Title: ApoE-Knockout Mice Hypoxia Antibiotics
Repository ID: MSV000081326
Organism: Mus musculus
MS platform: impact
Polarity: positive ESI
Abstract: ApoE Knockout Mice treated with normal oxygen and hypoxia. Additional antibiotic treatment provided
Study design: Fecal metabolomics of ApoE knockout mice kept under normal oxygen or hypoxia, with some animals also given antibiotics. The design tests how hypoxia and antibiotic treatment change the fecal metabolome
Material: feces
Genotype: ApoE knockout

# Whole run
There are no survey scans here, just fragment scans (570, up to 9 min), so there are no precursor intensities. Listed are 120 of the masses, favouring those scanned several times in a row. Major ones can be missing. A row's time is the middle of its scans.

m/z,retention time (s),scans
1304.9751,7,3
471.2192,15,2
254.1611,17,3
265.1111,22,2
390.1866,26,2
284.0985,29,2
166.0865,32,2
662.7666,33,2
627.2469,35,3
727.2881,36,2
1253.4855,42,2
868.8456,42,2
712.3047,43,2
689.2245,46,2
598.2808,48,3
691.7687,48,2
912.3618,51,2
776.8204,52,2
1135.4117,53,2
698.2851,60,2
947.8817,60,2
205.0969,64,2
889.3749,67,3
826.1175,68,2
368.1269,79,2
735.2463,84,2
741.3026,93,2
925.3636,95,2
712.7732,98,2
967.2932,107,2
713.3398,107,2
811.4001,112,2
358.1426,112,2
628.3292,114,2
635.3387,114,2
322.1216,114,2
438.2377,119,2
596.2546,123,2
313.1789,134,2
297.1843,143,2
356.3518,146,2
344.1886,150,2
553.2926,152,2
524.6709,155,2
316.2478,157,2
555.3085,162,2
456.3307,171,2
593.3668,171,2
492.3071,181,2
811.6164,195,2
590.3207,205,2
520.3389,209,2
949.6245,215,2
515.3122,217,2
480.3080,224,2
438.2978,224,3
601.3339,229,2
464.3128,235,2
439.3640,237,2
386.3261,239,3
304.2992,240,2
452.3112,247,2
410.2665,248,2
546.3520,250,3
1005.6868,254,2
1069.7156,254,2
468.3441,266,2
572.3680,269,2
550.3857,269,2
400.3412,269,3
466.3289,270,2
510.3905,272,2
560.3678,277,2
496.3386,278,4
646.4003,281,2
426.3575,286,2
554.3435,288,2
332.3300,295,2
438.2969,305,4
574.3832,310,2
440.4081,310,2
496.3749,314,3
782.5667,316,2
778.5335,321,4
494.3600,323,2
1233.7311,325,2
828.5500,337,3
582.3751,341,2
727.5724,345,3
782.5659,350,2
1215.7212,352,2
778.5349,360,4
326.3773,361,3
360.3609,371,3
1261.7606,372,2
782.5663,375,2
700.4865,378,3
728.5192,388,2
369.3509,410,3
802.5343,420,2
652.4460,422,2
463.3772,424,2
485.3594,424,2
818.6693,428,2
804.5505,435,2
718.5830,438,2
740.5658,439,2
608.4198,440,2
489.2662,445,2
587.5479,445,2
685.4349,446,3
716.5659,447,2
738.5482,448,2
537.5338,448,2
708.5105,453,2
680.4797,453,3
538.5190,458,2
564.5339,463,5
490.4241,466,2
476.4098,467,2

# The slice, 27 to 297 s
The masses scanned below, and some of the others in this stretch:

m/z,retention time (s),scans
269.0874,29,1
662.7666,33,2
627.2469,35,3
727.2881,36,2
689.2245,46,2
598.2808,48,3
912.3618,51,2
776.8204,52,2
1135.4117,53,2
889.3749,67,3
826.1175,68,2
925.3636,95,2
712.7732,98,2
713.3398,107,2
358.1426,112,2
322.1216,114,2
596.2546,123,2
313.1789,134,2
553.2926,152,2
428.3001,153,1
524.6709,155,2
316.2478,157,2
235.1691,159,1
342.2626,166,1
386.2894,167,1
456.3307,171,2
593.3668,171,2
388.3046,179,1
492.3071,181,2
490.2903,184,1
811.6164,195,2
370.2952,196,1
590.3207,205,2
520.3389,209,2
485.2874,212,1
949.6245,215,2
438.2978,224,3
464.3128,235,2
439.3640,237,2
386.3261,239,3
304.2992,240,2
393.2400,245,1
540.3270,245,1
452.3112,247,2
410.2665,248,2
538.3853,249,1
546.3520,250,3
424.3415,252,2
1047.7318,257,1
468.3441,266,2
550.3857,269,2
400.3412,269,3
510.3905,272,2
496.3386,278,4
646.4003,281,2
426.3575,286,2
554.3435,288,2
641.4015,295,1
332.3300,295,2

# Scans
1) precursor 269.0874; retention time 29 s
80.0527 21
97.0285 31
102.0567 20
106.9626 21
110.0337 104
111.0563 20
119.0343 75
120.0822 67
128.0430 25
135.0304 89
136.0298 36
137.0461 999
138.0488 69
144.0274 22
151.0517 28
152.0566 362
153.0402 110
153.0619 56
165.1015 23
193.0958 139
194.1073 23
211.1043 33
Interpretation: C10H13N4O5+; most likely C10H12N4O5 as [M+H]+. No structure assigned. Class: Purine nucleosides.
Candidates for C10H12N4O5 [M+H]+, with the chance of each:
Inosine, O=c1nc[nH]c2c1ncn2C1OC(CO)C(O)C1O, p=28%
Allopurinol riboside, OCC1OC(n2ncc3c(O)ncnc32)C(O)C1O, p=17%
O=C1N=CN=C2C1C=NN2C1OC(CO)C(O)C1O, p=4%
not listed, p=51%
Peak formulas, by exact mass:
153.0402 = C5H5N4O2+
137.0461 = C5H5N4O+
135.0304 = C5H3N4O+

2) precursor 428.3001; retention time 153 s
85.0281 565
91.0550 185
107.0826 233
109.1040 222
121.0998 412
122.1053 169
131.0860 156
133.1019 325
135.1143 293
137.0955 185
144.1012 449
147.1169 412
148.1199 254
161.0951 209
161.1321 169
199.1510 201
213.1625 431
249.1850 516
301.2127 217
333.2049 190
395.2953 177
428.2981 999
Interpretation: acylcarnitine; CAR 16:2;O2; C23H41NO6; [M+H]+.
Peak formulas, by exact mass:
428.2981 = C23H42NO6+ (precursor)
333.2049 = C20H29O4+
249.1850 = C16H25O2+
213.1625 = C16H21+
161.1321 = C12H17+
161.0951 = C11H13O+
147.1169 = C11H15+
144.1012 = C7H14NO2+
137.0955 = C9H13O+
131.0860 = C10H11+
91.0550 = C7H7+
85.0281 = C4H5O2+

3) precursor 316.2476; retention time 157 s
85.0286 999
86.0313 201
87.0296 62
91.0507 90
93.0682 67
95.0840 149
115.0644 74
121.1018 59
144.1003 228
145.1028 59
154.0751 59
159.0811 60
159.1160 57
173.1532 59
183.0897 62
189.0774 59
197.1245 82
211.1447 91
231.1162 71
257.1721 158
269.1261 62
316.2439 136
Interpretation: The ion is C17H34NO4+.
Peak formulas, by exact mass:
316.2439 = C17H34NO4+ (precursor)
173.1532 = C10H21O2+
159.1160 = C12H15+
159.0811 = C11H11O+
121.1018 = C9H13+
85.0286 = C4H5O2+

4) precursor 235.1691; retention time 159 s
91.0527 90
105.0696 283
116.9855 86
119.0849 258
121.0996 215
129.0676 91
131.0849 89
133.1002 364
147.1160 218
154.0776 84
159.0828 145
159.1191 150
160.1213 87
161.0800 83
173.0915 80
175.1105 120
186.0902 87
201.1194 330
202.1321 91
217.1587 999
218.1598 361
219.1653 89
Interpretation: The ion is C15H23O2+.
Peak formulas, by exact mass:
217.1587 = C15H21O+
175.1105 = C12H15O+
147.1160 = C11H15+
133.1002 = C10H13+
131.0849 = C10H11+
119.0849 = C9H11+
105.0696 = C8H9+

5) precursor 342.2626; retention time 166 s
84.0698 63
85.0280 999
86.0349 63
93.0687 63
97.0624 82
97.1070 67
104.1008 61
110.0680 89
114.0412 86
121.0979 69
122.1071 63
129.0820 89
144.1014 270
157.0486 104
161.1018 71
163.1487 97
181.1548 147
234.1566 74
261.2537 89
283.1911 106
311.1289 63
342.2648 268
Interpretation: CAR 12:1, C19H35NO4, [M+H]+; acylcarnitine by its class-specific fragments.
Peak formulas, by exact mass:
342.2648 = C19H36NO4+ (precursor)
283.1911 = C16H27O4+
163.1487 = C12H19+
157.0486 = C7H9O4+
144.1014 = C7H14NO2+
85.0280 = C4H5O2+

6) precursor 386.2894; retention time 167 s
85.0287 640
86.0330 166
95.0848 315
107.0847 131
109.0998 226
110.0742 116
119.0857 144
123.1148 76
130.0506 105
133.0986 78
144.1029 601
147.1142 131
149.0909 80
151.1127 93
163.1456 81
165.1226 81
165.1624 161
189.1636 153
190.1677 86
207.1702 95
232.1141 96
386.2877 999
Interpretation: acylcarnitine; CAR 14:1;O; C21H39NO5; [M+H]+. The places of the oxygens and of any double bond are not determined.
Peak formulas, by exact mass:
386.2877 = C21H40NO5+ (precursor)
189.1636 = C14H21+
130.0506 = C5H8NO3+
119.0857 = C9H11+
107.0847 = C8H11+
95.0848 = C7H11+
85.0287 = C4H5O2+

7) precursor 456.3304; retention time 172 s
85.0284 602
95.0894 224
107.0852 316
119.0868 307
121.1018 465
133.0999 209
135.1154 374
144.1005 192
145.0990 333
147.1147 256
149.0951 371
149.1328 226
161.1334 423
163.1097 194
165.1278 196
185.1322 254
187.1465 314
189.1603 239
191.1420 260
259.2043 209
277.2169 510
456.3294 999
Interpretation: CAR 18:2;O2, C25H45NO6, [M+H]+; acylcarnitine by its class-specific fragments. The places of the oxygens and of any double bond are not determined.
Peak formulas, by exact mass:
456.3294 = C25H46NO6+ (precursor)
277.2169 = C18H29O2+
191.1420 = C13H19O+
185.1322 = C14H17+
165.1278 = C11H17O+
149.1328 = C11H17+
149.0951 = C10H13O+
133.0999 = C10H13+
121.1018 = C9H13+
107.0852 = C8H11+
85.0284 = C4H5O2+

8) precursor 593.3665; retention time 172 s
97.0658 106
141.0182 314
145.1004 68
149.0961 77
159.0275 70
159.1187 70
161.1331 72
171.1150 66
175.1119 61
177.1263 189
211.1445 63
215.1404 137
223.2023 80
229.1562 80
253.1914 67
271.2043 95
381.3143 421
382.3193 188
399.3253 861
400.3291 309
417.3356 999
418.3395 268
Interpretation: C33H53O9+; most likely C33H52O9 as [M+H]+. No structure assigned.
Peak formulas, by exact mass:
417.3356 = C27H45O3+
399.3253 = C27H43O2+
381.3143 = C27H41O+
271.2043 = C19H27O+
177.1263 = C12H17O+
175.1119 = C12H15O+
161.1331 = C12H17+
159.0275 = C6H7O5+
149.0961 = C10H13O+
145.1004 = C11H13+
141.0182 = C6H5O4+

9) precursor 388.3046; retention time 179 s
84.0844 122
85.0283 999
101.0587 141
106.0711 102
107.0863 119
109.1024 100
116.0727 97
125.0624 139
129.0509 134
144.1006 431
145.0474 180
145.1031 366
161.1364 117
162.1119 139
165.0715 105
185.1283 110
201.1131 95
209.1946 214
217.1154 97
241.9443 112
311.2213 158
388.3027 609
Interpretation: Fragments are those of a acylcarnitine. Mass fits CAR 14:0;O, C21H41NO5, as [M+H]+. The places of the oxygens and of any double bond are not determined.
Peak formulas, by exact mass:
388.3027 = C21H42NO5+ (precursor)
311.2213 = C18H31O4+
162.1119 = C7H16NO3+
107.0863 = C8H11+
101.0587 = C5H9O2+
85.0283 = C4H5O2+

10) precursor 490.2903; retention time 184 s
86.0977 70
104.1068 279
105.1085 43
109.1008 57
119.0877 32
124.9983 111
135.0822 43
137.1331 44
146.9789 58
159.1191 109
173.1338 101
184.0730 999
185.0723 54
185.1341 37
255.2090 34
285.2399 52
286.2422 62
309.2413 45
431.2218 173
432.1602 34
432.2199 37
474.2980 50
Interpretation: The ion is C22H46NNaO7P+. Class: Glycerophospholipids.
Peak formulas, by exact mass:
309.2413 = C19H33O3+
137.1331 = C10H17+
109.1008 = C8H13+
104.1068 = C5H14NO+

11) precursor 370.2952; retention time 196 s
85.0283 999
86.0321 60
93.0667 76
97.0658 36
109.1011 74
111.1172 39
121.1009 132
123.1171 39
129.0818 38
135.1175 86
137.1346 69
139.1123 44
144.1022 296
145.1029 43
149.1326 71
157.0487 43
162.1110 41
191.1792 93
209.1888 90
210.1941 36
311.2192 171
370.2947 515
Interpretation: Lipid: CAR 14:1 (C21H39NO4, [M+H]+).
Peak formulas, by exact mass:
370.2947 = C21H40NO4+ (precursor)
209.1888 = C14H25O+
191.1792 = C14H23+
157.0487 = C7H9O4+
149.1326 = C11H17+
144.1022 = C7H14NO2+
139.1123 = C9H15O+
135.1175 = C10H15+
121.1009 = C9H13+
109.1011 = C8H13+
85.0283 = C4H5O2+

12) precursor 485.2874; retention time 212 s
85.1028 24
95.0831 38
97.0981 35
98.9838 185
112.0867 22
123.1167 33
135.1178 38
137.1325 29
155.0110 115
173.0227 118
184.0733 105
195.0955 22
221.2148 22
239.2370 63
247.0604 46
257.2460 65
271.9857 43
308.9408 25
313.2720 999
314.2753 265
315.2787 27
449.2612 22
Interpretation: [M+H]+ of C22H45O9P. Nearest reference: LPG 16:0; the fit is partial.
Peak formulas, by exact mass:
313.2720 = C19H37O3+
257.2460 = C16H33O2+
239.2370 = C16H31O+
155.0110 = C3H8O5P+

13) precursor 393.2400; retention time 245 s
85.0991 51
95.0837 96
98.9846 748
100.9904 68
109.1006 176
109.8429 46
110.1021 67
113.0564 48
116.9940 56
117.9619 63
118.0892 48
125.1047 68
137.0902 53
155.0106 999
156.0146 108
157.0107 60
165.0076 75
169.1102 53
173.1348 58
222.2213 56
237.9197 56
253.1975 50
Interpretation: C19H38O6P+; most likely C19H37O6P as [M+H]+. No structure assigned. This scan alone may not settle the call.
Peak formulas, by exact mass:
155.0106 = C3H8O5P+
109.1006 = C8H13+
98.9846 = H4O4P+

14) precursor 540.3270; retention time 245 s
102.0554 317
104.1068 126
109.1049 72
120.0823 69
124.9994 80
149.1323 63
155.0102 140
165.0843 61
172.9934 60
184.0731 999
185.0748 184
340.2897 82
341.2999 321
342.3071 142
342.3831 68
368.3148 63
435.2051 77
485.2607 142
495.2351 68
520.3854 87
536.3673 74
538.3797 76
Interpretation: By mass alone: 149.1323 C11H17+, 104.1068 C5H14NO+, 102.0554 C4H8NO2+.

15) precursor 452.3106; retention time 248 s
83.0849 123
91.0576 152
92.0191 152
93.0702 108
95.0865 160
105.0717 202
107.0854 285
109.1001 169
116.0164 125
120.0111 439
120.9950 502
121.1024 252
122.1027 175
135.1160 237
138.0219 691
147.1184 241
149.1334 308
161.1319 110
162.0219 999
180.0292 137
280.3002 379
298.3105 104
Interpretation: Tentative composition C22H47NO6P+. This scan alone may not settle the call.
Peak formulas, by exact mass:
298.3105 = C19H40NO+
280.3002 = C19H38N+
161.1319 = C12H17+
135.1160 = C10H15+
109.1001 = C8H13+
107.0854 = C8H11+
93.0702 = C7H9+
83.0849 = C6H11+

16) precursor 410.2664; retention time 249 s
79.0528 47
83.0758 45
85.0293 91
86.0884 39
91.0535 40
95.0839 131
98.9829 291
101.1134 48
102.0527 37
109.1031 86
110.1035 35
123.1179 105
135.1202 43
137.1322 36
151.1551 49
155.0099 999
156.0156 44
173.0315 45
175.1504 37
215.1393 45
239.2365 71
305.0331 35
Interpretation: Appears at about the same time as scan 13, and the two masses fit one molecule, C19H37O6P, as [M+H]+ there and [M+NH4]+ here. So this ion is probably C19H41NO6P+.
Peak formulas, by exact mass:
239.2365 = C16H31O+
155.0099 = C3H8O5P+
91.0535 = C7H7+

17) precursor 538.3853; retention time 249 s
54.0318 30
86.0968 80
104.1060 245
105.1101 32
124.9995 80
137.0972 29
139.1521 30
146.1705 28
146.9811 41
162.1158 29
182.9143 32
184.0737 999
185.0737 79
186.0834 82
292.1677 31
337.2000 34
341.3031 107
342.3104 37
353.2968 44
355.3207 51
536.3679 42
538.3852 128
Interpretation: Likely the lipid LPC 19:0 (C27H56NO7P, [M+H]+).
Peak formulas, by exact mass:
538.3852 = C27H57NO7P+ (precursor)
355.3207 = C22H43O3+
341.3031 = C21H41O3+
184.0737 = C5H15NO4P+
124.9995 = C2H6O4P+
104.1060 = C5H14NO+
86.0968 = C5H12N+

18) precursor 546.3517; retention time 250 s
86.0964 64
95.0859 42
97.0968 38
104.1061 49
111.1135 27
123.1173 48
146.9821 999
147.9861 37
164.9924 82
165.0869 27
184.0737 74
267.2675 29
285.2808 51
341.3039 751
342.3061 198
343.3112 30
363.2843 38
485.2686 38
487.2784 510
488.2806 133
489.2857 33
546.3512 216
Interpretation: Likely the lipid LPC 18:0 (C26H54NO7P, [M+Na]+).
Peak formulas, by exact mass:
546.3512 = C26H54NNaO7P+ (precursor)
487.2784 = C23H45NaO7P+
341.3039 = C21H41O3+
164.9924 = C2H7NaO5P+
146.9821 = C2H5NaO4P+
123.1173 = C9H15+
104.1061 = C5H14NO+
95.0859 = C7H11+
86.0964 = C5H12N+

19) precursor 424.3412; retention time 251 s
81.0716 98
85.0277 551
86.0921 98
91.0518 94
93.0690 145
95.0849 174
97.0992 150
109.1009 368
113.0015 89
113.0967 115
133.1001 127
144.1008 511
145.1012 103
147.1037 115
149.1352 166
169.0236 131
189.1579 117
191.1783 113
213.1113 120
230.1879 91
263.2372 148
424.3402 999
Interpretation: Tentative composition C25H46NO4+.
Peak formulas, by exact mass:
263.2372 = C18H31O+
213.1113 = C11H17O4+
191.1783 = C14H23+
147.1037 = C10H13N+•
144.1008 = C7H14NO2+
133.1001 = C10H13+
113.0967 = C7H13O+
109.1009 = C8H13+
95.0849 = C7H11+
93.0690 = C7H9+
85.0277 = C4H5O2+

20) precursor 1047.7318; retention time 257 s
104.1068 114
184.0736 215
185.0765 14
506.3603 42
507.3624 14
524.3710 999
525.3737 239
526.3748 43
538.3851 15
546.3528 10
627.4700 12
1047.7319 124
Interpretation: The ion is C52H109N2O14P2+. Some main peaks are unassigned, so the spectrum may be mixed.

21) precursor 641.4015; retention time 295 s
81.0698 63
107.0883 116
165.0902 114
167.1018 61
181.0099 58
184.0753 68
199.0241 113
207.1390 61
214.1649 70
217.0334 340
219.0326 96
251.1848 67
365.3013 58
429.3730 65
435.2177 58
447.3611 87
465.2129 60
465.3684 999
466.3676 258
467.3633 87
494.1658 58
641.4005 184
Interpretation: The ion is C36H58NaO8+.
Peak formulas, by exact mass:
641.4005 = C36H58NaO8+ (precursor)
465.3684 = C30H50NaO2+
447.3611 = C32H47O+
429.3730 = C29H49O2+
365.3013 = C21H42NaO3+
251.1848 = C12H27O5+
217.0334 = C8H9O7+
199.0241 = C8H7O6+
181.0099 = C6H6NaO5+
165.0902 = C10H13O2+
81.0698 = C6H9+

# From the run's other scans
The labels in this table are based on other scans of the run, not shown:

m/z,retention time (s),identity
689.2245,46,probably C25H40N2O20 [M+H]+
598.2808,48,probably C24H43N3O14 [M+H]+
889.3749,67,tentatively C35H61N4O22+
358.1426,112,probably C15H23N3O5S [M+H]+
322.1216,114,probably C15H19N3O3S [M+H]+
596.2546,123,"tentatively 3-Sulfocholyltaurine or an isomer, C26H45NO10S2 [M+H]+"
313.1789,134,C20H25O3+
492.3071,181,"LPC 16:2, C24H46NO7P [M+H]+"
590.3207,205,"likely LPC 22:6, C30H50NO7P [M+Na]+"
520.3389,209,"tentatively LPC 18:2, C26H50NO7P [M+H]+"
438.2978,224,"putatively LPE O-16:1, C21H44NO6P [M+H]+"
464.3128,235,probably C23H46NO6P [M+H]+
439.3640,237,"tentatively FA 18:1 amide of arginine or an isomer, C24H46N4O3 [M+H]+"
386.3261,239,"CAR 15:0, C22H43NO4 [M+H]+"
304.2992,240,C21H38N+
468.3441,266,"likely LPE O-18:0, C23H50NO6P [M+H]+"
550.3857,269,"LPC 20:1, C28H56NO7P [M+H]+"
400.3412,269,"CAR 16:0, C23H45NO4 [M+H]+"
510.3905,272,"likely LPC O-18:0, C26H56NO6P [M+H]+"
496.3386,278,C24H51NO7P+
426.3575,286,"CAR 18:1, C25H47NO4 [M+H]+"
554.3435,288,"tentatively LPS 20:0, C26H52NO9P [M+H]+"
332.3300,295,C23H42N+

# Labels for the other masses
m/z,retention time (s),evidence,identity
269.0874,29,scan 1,probably C10H12N4O5 [M+H]+
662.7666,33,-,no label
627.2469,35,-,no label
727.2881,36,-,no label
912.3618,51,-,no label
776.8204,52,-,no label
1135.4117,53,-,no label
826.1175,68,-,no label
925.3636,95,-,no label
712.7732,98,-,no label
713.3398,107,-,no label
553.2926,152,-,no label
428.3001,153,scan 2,"CAR 16:2;O2, C23H41NO6 [M+H]+"
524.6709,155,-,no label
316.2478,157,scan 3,C17H34NO4+
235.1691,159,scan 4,C15H23O2+
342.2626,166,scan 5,"CAR 12:1, C19H35NO4 [M+H]+"
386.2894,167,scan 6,"CAR 14:1;O, C21H39NO5 [M+H]+"
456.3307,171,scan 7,"CAR 18:2;O2, C25H45NO6 [M+H]+"
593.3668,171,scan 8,probably C33H52O9 [M+H]+
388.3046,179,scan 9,"CAR 14:0;O, C21H41NO5 [M+H]+"
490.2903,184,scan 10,C22H46NNaO7P+
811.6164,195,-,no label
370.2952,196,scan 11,"CAR 14:1, C21H39NO4 [M+H]+"
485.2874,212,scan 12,"tentatively LPG 16:0 or an isomer, C22H45O9P [M+H]+"
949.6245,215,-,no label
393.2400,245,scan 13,probably C19H37O6P [M+H]+
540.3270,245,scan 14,no label
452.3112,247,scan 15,tentatively C22H47NO6P+
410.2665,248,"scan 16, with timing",probably [M+NH4]+ of the molecule that gives 393.2400 (C19H37O6P)
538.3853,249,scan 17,"likely LPC 19:0, C27H56NO7P [M+H]+"
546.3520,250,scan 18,"likely LPC 18:0, C26H54NO7P [M+Na]+"
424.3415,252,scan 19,tentatively C25H46NO4+
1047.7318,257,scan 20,probably C52H109N2O14P2+ (the spectrum may be mixed)
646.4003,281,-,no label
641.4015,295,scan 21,C36H58NaO8+

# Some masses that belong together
- At 245 s, 2 masses probably come from one molecule, C19H37O6P: 393.2400 [M+H]+ and 410.2665 [M+NH4]+.